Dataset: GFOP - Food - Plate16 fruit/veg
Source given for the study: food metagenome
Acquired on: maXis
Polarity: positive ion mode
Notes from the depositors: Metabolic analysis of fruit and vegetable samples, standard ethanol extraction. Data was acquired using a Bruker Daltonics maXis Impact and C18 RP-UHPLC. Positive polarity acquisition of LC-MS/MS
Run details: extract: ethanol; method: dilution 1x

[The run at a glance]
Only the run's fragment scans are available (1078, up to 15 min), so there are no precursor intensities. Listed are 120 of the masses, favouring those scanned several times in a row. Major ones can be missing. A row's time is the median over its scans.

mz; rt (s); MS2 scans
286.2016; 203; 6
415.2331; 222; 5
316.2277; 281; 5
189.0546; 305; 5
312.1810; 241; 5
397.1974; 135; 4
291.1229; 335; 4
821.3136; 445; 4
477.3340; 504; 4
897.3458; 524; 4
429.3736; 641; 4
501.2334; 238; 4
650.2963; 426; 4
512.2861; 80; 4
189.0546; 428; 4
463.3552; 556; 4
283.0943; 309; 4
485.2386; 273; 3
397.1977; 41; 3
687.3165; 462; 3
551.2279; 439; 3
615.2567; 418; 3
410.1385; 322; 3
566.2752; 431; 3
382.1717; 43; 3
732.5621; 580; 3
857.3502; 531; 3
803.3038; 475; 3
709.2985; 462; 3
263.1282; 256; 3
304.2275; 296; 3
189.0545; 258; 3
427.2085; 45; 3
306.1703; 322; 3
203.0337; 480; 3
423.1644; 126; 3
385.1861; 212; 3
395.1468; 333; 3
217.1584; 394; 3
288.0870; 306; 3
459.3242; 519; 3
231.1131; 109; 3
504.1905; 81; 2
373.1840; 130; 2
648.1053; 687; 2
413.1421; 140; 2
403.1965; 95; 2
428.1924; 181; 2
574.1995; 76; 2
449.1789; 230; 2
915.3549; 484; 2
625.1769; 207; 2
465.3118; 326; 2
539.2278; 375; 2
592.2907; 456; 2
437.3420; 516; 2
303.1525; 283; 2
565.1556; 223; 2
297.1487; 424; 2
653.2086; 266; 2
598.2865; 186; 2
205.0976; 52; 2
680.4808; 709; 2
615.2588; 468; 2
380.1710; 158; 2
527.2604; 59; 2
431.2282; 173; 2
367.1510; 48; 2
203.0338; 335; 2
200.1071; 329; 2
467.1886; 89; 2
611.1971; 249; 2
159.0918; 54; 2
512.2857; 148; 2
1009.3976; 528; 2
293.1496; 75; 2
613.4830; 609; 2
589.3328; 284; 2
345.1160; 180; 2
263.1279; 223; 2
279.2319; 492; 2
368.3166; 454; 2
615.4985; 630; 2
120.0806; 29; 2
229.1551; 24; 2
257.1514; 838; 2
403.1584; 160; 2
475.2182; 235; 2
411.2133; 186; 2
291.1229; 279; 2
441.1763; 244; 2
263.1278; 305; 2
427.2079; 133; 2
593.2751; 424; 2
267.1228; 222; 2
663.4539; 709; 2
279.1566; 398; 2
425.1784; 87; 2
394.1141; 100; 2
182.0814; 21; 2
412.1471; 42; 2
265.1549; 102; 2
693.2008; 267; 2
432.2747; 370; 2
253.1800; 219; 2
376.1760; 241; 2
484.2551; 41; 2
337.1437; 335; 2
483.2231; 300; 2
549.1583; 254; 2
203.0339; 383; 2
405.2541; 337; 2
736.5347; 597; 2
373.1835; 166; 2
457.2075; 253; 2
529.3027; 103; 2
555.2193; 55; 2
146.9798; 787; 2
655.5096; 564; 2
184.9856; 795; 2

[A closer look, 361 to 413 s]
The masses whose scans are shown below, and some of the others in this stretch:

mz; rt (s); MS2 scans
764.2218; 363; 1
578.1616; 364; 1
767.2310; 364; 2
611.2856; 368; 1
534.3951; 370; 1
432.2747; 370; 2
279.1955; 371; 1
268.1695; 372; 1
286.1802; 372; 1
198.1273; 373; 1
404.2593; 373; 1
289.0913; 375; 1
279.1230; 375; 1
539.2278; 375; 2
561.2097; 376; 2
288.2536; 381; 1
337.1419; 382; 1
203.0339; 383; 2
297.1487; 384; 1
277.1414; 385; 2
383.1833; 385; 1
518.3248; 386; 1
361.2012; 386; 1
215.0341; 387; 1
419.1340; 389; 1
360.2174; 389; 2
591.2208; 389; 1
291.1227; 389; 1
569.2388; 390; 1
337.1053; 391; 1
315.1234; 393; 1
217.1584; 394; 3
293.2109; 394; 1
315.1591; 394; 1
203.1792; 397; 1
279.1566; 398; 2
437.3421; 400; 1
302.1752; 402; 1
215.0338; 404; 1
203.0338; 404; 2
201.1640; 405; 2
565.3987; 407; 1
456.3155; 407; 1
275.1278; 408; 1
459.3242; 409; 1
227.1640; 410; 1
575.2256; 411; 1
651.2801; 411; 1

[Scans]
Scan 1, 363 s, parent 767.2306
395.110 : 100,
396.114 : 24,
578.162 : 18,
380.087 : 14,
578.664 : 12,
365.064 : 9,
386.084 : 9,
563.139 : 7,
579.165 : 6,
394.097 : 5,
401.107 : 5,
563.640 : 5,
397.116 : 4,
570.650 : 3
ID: Composition C40H40NaO14+; not identified further. Estimated probability 1.00. Class: Flavonoids.
Assigned peaks: 401.107 = C17H21O11+

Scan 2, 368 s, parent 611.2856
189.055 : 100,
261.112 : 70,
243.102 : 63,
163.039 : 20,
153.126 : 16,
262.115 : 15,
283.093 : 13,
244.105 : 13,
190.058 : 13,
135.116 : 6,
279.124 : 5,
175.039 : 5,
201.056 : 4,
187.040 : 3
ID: Composition C34H43O10+; not identified further. Estimated probability 0.93.
Assigned peaks: 135.116 = C10H15+ | 163.039 = C9H7O3+ | 175.039 = C10H7O3+ | 189.055 = C11H9O3+ | 243.102 = C15H15O3+ | 261.112 = C15H17O4+

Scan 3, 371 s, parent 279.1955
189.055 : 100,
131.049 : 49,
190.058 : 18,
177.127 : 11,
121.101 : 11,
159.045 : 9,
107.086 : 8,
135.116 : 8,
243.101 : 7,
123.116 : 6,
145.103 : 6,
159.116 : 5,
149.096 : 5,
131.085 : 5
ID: Tentative composition C17H27O3+. This spectrum alone may not be enough to confirm it. Much of the strong signal is not assigned to this ion.

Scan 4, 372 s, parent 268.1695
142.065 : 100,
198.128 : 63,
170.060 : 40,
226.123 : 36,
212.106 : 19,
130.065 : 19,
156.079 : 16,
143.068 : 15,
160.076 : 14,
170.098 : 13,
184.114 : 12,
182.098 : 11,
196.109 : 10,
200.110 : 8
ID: Composition C18H22NO+; not identified further. Estimated probability 1.00. Class: Indoles and derivatives.
Assigned peaks: 130.065 = C9H8N+ | 142.065 = C10H8N+ | 160.076 = C10H10NO+ | 170.060 = C11H8NO+ (C7H14 lost) | 198.128 = C14H16N+ (C4H6O lost) | 226.123 = C15H16NO+ (C3H6 lost)

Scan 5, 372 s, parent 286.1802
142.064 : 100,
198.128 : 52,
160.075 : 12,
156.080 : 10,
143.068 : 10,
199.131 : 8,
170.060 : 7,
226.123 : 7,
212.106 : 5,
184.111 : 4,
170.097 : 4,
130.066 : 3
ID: Ion C18H24NO2+, likely [M+H]+ of C18H23NO2; structure open. Estimated probability 0.97.
Assigned peaks: 142.064 = C10H8N+ | 156.080 = C11H10N+ | 160.075 = C10H10NO+ | 170.060 = C11H8NO+ | 184.111 = C13H14N+ | 198.128 = C14H16N+ (C4H8O2 lost) | 212.106 = C14H14NO+ (C4H10O lost) | 226.123 = C15H16NO+ (C3H8O lost)

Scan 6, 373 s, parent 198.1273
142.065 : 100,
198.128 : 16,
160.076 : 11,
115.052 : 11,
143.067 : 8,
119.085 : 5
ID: Composition C14H16N+; not identified further. Estimated probability 0.99.
Assigned peaks: 119.085 = C9H11+ (C5H5N lost) | 142.065 = C10H8N+ (C4H8 lost) | 198.128 = C14H16N+ (precursor)

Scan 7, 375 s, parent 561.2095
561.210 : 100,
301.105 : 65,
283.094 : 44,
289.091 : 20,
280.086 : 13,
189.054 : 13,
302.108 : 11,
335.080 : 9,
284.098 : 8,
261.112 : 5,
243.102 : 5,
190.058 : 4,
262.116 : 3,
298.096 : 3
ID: Ion C30H34NaO9+, likely [M+Na]+ of C30H34O9; structure open. Estimated probability 0.80.
Ranked candidates for C30H34O9 [M+Na]+: COc1ccc2c(c1CC(O)C(C)(C)O)OC1(C=C2)OC(Cc2c(OC)ccc3ccc(=O)oc23)C(C)(C)O1 (22%) | COc1ccc2ccc(=O)oc2c1CC(OC(Cc1c(OC)ccc2ccc(=O)oc12)C(C)(C)O)C(C)(C)O (in silico) (7%) | C=C(C(=O)OC1CC(=O)C(C2OC(=O)C(=C)C2CCC(C)=O)=C1C)C(C=C1C(=O)C=CC1(C)O)CCC(C)=O (6%) | none of these (65%)
Assigned peaks: 189.054 = C11H9O3+ | 261.112 = C15H17O4+ | 280.086 = C19H13NaO+• | 283.094 = C15H16NaO4+ | 289.091 = C12H17O8+ | 301.105 = C15H18NaO5+ | 561.210 = C30H34NaO9+ (precursor)

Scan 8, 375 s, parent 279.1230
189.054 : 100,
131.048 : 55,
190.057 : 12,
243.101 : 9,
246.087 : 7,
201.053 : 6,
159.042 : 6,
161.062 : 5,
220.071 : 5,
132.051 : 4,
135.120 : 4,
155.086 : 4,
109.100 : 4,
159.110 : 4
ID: Tentative composition C15H19O5+. This ion alone may not settle the call. Estimated probability 0.88.
Assigned peaks: 189.054 = C11H9O3+ (C4H10O2 lost) | 201.053 = C12H9O3+ | 243.101 = C15H15O3+ (2 H2O lost)

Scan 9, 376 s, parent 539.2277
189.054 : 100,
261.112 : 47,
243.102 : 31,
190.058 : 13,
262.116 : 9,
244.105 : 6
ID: Appears at about the same time as scan 7, and together they fit one molecule, C30H34O9, as [M+Na]+ there and [M+H]+ here. So this ion is probably C30H35O9+.
Ranked candidates for C30H34O9 [M+H]+: COc1ccc2ccc(=O)oc2c1CC(OC(Cc1c(OC)ccc2ccc(=O)oc12)C(C)(C)O)C(C)(C)O (in silico) (11%) | COc1ccc2c(c1CC(O)C(C)(C)O)OC1(C=C2)OC(Cc2c(OC)ccc3ccc(=O)oc23)C(C)(C)O1 (6%) | none of these (83%)
Assigned peaks: 189.054 = C11H9O3+ | 243.102 = C15H15O3+ | 261.112 = C15H17O4+

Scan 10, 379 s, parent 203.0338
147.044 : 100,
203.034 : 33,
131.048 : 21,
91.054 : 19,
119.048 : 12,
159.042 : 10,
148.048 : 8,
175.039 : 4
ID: Composition C11H7O4+; not identified further. Estimated probability 1.00. Class: Coumarins and derivatives.
Assigned peaks: 131.048 = C9H7O+ (C2O3 lost) | 147.044 = C9H7O2+ (C2O2 lost) | 203.034 = C11H7O4+ (precursor)

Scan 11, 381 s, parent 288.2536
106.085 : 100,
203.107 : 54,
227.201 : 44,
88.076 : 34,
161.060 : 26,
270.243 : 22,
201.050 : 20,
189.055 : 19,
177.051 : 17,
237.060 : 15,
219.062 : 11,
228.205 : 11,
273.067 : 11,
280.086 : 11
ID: [M+H]+ of C16H33NO3; a weak lead is Lauryl diethanolamide, CCCCCCCCCCCC(=O)N(CCO)CCO or something close to it. Estimated probability 0.56.
Assigned peaks: 88.076 = C4H10NO+ | 106.085 = C4H12NO2+ | 227.201 = C14H27O2+ (C2H7NO lost) | 270.243 = C16H32NO2+ (H2O lost)

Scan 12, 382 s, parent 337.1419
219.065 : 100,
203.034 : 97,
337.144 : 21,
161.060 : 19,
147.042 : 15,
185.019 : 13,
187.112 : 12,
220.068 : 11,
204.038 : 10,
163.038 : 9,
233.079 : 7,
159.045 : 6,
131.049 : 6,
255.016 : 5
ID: Tentative composition C19H22NaO4+. This scan alone may not settle the call. Estimated probability 0.77.
Assigned peaks: 131.049 = C9H7O+ | 147.042 = C7H8NaO2+ | 159.045 = C10H7O2+ | 161.060 = C10H9O2+ | 163.038 = C9H7O3+ | 187.112 = C13H15O+ | 203.034 = C11H7O4+ | 219.065 = C12H11O4+ | 233.079 = C11H14NaO4+ | 337.144 = C19H22NaO4+ (precursor)

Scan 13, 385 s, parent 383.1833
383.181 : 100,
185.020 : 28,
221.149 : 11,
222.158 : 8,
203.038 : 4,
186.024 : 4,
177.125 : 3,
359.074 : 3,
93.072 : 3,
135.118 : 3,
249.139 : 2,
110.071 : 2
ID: Ion C21H28NaO5+, likely [M+Na]+ of C21H28O5; structure open. Estimated probability 0.92. Class: Coumarins and derivatives. This ion alone may not settle the call.
Assigned peaks: 177.125 = C10H18NaO+ | 185.020 = C9H6NaO3+ | 383.181 = C21H28NaO5+ (precursor)

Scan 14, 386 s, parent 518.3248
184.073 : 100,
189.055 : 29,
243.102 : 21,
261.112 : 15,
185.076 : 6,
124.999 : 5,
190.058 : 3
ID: Likely the lipid LPC 18:3 (C26H48NO7P, [M+H]+). Estimated probability 0.81.
Assigned peaks: 124.999 = C2H6O4P+ | 184.073 = C5H15NO4P+ | 189.055 = C11H9O3+ | 243.102 = C15H15O3+ | 261.112 = C15H17O4+

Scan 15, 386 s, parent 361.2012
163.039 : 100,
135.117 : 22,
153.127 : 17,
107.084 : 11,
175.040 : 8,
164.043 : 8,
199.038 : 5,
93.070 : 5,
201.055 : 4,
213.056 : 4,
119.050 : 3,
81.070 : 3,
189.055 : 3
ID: Comes out with scan 13, and together they fit one molecule, C21H28O5, as [M+Na]+ there and [M+H]+ here. The ion is then C21H29O5+.
Ranked candidates for C21H28O5 [M+H]+: 7'-O-Ethylmarmi, CCOC(C)(C)C(O)CCC(C)=CCOc1ccc2ccc(=O)oc2c1 (50%) | CCOC(CCC(C)=CCOc1ccc2ccc(=O)oc2c1)C(C)(C)O (in silico) (3%) | none of these (47%)
Assigned peaks: 93.070 = C7H9+ | 135.117 = C10H15+ | 153.127 = C10H17O+ | 163.039 = C9H7O3+ | 175.040 = C10H7O3+

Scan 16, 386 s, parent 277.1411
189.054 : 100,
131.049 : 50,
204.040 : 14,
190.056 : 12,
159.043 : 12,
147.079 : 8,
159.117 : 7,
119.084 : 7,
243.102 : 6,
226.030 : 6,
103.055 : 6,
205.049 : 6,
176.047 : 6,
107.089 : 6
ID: Tentative composition C16H21O4+. Estimated probability 0.69.
Assigned peaks: 131.049 = C9H7O+ | 159.043 = C10H7O2+ | 159.117 = C12H15+ | 189.054 = C11H9O3+ (C5H12O lost) | 205.049 = C11H9O4+ (C5H12 lost)

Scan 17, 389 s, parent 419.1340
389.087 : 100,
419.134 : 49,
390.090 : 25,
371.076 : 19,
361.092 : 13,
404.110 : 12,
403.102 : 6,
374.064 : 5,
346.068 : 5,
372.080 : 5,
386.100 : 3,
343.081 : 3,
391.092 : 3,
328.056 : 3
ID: [M+H]+ of C21H22O9; a weak lead is 7-Hydroxy-3,3',4',5,6,8-hexamethoxyflavone, COc1ccc(-c2oc3c(OC)c(O)c(OC)c(OC)c3c(=O)c2OC)cc1OC or something close to it. Estimated probability 0.53. Class: Flavonoids.
Assigned peaks: 361.092 = C18H17O8+ (C3H6O lost) | 371.076 = C19H15O8+ | 389.087 = C19H17O9+ (C2H6 lost) | 403.102 = C20H19O9+ (CH4 lost) | 404.110 = C20H20O9+• | 419.134 = C21H23O9+ (precursor)

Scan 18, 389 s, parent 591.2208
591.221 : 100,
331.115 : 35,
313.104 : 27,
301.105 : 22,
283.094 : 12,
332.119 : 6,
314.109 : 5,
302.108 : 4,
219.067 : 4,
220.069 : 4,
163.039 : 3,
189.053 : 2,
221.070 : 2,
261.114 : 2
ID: Ion C31H36NaO10+, likely [M+Na]+ of C31H36O10; structure open. Estimated probability 0.87.
Assigned peaks: 163.039 = C9H7O3+ | 189.053 = C11H9O3+ | 283.094 = C15H16NaO4+ | 313.104 = C16H18NaO5+ | 331.115 = C16H20NaO6+ | 591.221 = C31H36NaO10+ (precursor)

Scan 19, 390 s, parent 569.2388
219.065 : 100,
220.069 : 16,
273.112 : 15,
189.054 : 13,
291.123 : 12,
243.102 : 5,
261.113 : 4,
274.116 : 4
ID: Appears at about the same time as scan 18, and together they fit one molecule, C31H36O10, as [M+Na]+ there and [M+H]+ here. So this ion is probably C31H37O10+.
Assigned peaks: 189.054 = C11H9O3+ | 219.065 = C12H11O4+ | 243.102 = C15H15O3+ | 261.113 = C15H17O4+ | 273.112 = C16H17O4+ | 291.123 = C16H19O5+

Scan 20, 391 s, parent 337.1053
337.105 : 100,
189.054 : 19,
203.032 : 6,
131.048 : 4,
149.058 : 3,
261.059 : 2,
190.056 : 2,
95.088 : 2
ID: Composition C18H18NaO5+; not identified further. Estimated probability 0.93.
Assigned peaks: 131.048 = C9H7O+ | 189.054 = C11H9O3+ | 203.032 = C9H8NaO4+ | 337.105 = C18H18NaO5+ (precursor)

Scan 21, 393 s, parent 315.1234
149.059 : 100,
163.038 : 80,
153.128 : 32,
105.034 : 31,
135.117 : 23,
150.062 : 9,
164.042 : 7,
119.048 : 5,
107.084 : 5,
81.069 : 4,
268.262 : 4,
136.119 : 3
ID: Ion C18H19O5+, likely [M+H]+ of C18H18O5; structure open. Estimated probability 0.77.
Ranked candidates for C18H18O5 [M+H]+: Diethylene glycol dibenzoate, O=C(OCCOCCOC(=O)c1ccccc1)c1ccccc1 (13%) | none of these (87%)
Assigned peaks: 81.069 = C6H9+ | 105.034 = C7H5O+ | 119.048 = C8H7O+ | 135.117 = C10H15+ | 149.059 = C9H9O2+ | 163.038 = C9H7O3+

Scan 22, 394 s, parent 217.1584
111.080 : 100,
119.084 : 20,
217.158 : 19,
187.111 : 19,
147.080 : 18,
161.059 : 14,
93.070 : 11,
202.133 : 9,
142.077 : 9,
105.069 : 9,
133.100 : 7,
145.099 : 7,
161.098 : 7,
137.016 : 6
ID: Ion C15H21O+, likely [M+H]+ of C15H20O; structure open. Estimated probability 0.89.
Ranked candidates for C15H20O [M+H]+: CC1=C2C=C(C(C)C)C=CC2(C)CCC1=O (in silico) (11%) | CC(C)=C1C=CC2=CC(=O)CC(C)C2(C)C1 (3%) | none of these (86%)
Assigned peaks: 93.070 = C7H9+ | 105.069 = C8H9+ | 111.080 = C7H11O+ | 119.084 = C9H11+ (C6H10O lost) | 133.100 = C10H13+ (C5H8O lost) | 147.080 = C10H11O+ (C5H10 lost) | 187.111 = C13H15O+ (C2H6 lost) | 217.158 = C15H21O+ (precursor)

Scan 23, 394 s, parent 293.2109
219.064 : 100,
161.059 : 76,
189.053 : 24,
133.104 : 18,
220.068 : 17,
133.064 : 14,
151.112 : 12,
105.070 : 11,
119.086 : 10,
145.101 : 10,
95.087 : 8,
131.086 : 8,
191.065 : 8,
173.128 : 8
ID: By mass alone: 145.101 C11H13+, 131.086 C10H11+, 105.070 C8H9+. Formula: undetermined. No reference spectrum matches.

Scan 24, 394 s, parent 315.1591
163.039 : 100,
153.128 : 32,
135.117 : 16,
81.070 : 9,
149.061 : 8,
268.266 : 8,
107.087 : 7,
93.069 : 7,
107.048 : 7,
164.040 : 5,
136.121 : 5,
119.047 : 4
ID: Ion C19H23O4+, likely [M+H]+ of C19H22O4; structure open. This scan alone may not settle the call. Estimated probability 0.83.
Assigned peaks: 81.070 = C6H9+ | 93.069 = C7H9+ | 107.048 = C7H7O+ | 135.117 = C10H15+ | 153.128 = C10H17O+ | 163.039 = C9H7O3+

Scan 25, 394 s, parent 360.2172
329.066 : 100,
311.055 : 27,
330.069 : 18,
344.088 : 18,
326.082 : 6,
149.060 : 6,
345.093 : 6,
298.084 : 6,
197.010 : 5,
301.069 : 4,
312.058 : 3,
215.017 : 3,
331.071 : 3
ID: Composition C21H30NO4+; not identified further. This scan alone may not settle the call. Much of the strong signal is not assigned to this ion.

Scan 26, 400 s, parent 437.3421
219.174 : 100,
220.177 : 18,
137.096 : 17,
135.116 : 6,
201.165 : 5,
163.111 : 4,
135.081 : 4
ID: Composition C30H45O2+; not identified further. Estimated probability 1.00. Class: Prenol lipids.
Assigned peaks: 135.116 = C10H15+ | 137.096 = C9H13O+ | 219.174 = C15H23O+

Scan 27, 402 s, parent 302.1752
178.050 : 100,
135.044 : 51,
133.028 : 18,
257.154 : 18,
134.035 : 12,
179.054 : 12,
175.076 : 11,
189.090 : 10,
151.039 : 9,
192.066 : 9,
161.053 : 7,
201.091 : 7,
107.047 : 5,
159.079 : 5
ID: Ion C18H24NO3+, likely [M+H]+ of C18H23NO3; structure open. Estimated probability 0.97. Class: Prenol lipids.
Assigned peaks: 133.028 = C8H5O2+ | 134.035 = C8H6O2+• | 135.044 = C8H7O2+ | 151.039 = C8H7O3+ | 175.076 = C11H11O2+ | 178.050 = C9H8NO3+ | 189.090 = C12H13O2+ | 192.066 = C10H10NO3+ | 201.091 = C13H13O2+ | 257.154 = C17H21O2+ (CH3NO lost)

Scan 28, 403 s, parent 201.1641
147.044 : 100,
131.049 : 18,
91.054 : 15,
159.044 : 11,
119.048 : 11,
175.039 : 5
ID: Composition C15H21+; not identified further. This scan alone may not settle the call. Much of the strong signal is not assigned to this ion.

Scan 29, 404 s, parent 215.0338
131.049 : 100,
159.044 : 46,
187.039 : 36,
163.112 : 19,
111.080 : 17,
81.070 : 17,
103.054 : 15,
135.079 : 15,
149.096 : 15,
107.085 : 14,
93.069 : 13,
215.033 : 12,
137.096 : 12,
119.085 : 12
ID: Ion C12H7O4+, likely [M+H]+ of C12H6O4; structure open.

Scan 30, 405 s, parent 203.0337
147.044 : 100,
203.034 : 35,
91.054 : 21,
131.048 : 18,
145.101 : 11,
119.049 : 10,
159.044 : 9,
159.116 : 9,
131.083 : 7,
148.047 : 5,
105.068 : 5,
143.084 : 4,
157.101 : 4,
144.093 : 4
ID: Ion C11H7O4+, likely [M+H]+ of C11H6O4; structure open. This spectrum alone may not be enough to confirm it. Estimated probability 0.70.
Ranked candidates for C11H6O4 [M+H]+: Xanthotoxol, O=c1ccc2cc3ccoc3c(O)c2o1 (23%) | Bergaptol, O=c1ccc2c(O)c3ccoc3cc2o1 (6%) | none of these (71%)
Assigned peaks: 119.049 = C8H7O+ (C3O3 lost) | 131.048 = C9H7O+ (C2O3 lost) | 147.044 = C9H7O2+ (C2O2 lost) | 159.044 = C10H7O2+ (CO2 lost) | 203.034 = C11H7O4+ (precursor)

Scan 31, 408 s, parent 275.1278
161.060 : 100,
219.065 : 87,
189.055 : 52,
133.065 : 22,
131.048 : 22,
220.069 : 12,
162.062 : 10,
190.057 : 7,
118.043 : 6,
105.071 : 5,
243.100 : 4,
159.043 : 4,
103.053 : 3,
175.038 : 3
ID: Ion C16H19O4+, likely [M+H]+ of C16H18O4; structure open. Estimated probability 0.84. Class: Coumarins and derivatives.
Assigned peaks: 105.071 = C8H9+ | 131.048 = C9H7O+ | 133.065 = C9H9O+ | 161.060 = C10H9O2+ | 189.055 = C11H9O3+ (C5H10O lost) | 219.065 = C12H11O4+ (C4H8 lost) | 243.100 = C15H15O3+ (CH4O lost)

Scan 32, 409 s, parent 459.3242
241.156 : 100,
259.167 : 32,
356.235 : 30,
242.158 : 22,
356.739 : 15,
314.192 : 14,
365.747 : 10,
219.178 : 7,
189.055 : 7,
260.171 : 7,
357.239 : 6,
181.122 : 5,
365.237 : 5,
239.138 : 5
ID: Tentative composition C30H44NaO2+. This ion alone may not settle the call. Estimated probability 0.79.
Assigned peaks: 181.122 = C11H17O2+ | 241.156 = C15H22NaO+ | 259.167 = C15H24NaO2+

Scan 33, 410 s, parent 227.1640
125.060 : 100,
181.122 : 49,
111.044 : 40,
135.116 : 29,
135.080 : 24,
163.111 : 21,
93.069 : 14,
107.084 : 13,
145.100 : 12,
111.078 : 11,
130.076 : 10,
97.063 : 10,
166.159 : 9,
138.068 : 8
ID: Ion C13H23O3+, likely [M+H]+ of C13H22O3; structure open. Estimated probability 0.93.
Assigned peaks: 93.069 = C7H9+ | 107.084 = C8H11+ | 111.044 = C6H7O2+ | 125.060 = C7H9O2+ | 135.116 = C10H15+ (C3H8O3 lost) | 145.100 = C11H13+ | 163.111 = C11H15O+ | 181.122 = C11H17O2+ (C2H6O lost)

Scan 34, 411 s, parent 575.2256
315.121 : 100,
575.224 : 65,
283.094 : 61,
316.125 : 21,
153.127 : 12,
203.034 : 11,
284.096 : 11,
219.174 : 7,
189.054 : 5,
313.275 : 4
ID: Tentative composition C31H36NaO9+. Estimated probability 0.72.
Assigned peaks: 153.127 = C10H17O+ | 189.054 = C11H9O3+ | 203.034 = C11H7O4+ | 219.174 = C15H23O+ | 283.094 = C15H16NaO4+ | 315.121 = C16H20NaO5+ | 575.224 = C31H36NaO9+ (precursor)

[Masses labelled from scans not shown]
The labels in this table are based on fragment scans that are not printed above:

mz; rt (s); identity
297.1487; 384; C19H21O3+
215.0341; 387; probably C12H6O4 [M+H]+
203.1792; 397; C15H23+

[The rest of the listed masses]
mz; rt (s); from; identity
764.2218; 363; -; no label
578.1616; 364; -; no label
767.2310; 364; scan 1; C40H40NaO14+
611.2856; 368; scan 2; C34H43O10+
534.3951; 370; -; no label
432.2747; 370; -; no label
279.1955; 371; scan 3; tentatively C17H27O3+ (the spectrum may be mixed)
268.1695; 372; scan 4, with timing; probably [M+H-H2O]+ of the molecule that gives 286.1802 (C18H23NO2)
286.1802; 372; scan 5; probably C18H23NO2 [M+H]+
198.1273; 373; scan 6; C14H16N+
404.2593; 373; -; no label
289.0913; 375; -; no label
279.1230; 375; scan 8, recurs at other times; tentatively C15H19O5+ (perhaps background, or a peak's tail)
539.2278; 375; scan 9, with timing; probably [M+H]+ of the molecule that gives 561.2097 (C30H34O9)
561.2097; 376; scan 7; probably C30H34O9 [M+Na]+
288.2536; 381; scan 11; tentatively Lauryl diethanolamide or an isomer, C16H33NO3 [M+H]+, usually a lab contaminant
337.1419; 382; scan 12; tentatively C19H22NaO4+
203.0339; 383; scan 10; C11H7O4+
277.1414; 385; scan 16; tentatively C16H21O4+
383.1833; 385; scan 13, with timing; probably [M+Na]+ of the molecule that gives 361.2012 (C21H28O5)
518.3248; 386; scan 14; likely LPC 18:3, C26H48NO7P [M+H]+
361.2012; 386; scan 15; probably C21H28O5 [M+H]+
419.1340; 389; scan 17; tentatively 7-Hydroxy-3,3',4',5,6,8-hexamethoxyflavone or an isomer, C21H22O9 [M+H]+
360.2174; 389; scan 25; probably C21H30NO4+ (the spectrum may be mixed)
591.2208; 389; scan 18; probably C31H36O10 [M+Na]+
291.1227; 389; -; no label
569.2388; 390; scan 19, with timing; probably [M+H]+ of the molecule that gives 591.2208 (C31H36O10)
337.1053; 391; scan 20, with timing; probably [M+Na]+ of the molecule that gives 315.1234 (C18H18O5)
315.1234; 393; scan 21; probably C18H18O5 [M+H]+
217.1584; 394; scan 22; probably C15H20O [M+H]+
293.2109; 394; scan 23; no label
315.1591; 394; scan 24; probably C19H22O4 [M+H]+
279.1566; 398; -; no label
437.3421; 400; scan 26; C30H45O2+
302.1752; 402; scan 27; probably C18H23NO3 [M+H]+
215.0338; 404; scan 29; probably C12H6O4 [M+H]+
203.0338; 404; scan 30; probably C11H6O4 [M+H]+
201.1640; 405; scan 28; probably C15H21+ (the spectrum may be mixed)
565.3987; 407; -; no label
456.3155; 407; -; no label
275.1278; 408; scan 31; probably C16H18O4 [M+H]+
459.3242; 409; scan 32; tentatively C30H44NaO2+
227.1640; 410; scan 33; probably C13H22O3 [M+H]+
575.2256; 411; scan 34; tentatively C31H36NaO9+
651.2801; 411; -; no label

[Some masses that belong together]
- At 372 s, 2 masses probably come from one molecule, C18H23NO2: 286.1802 [M+H]+ and 268.1695 [M+H-H2O]+.
- At 376 s, 2 masses probably come from one molecule, C30H34O9: 561.2097 [M+Na]+ and 539.2278 [M+H]+.
- At 386 s, 2 masses probably come from one molecule, C21H28O5: 361.2012 [M+H]+ and 383.1833 [M+Na]+.
- At 389 s, 2 masses probably come from one molecule, C31H36O10: 591.2208 [M+Na]+ and 569.2388 [M+H]+.
- At 393 s, 2 masses probably come from one molecule, C18H18O5: 315.1234 [M+H]+ and 337.1053 [M+Na]+.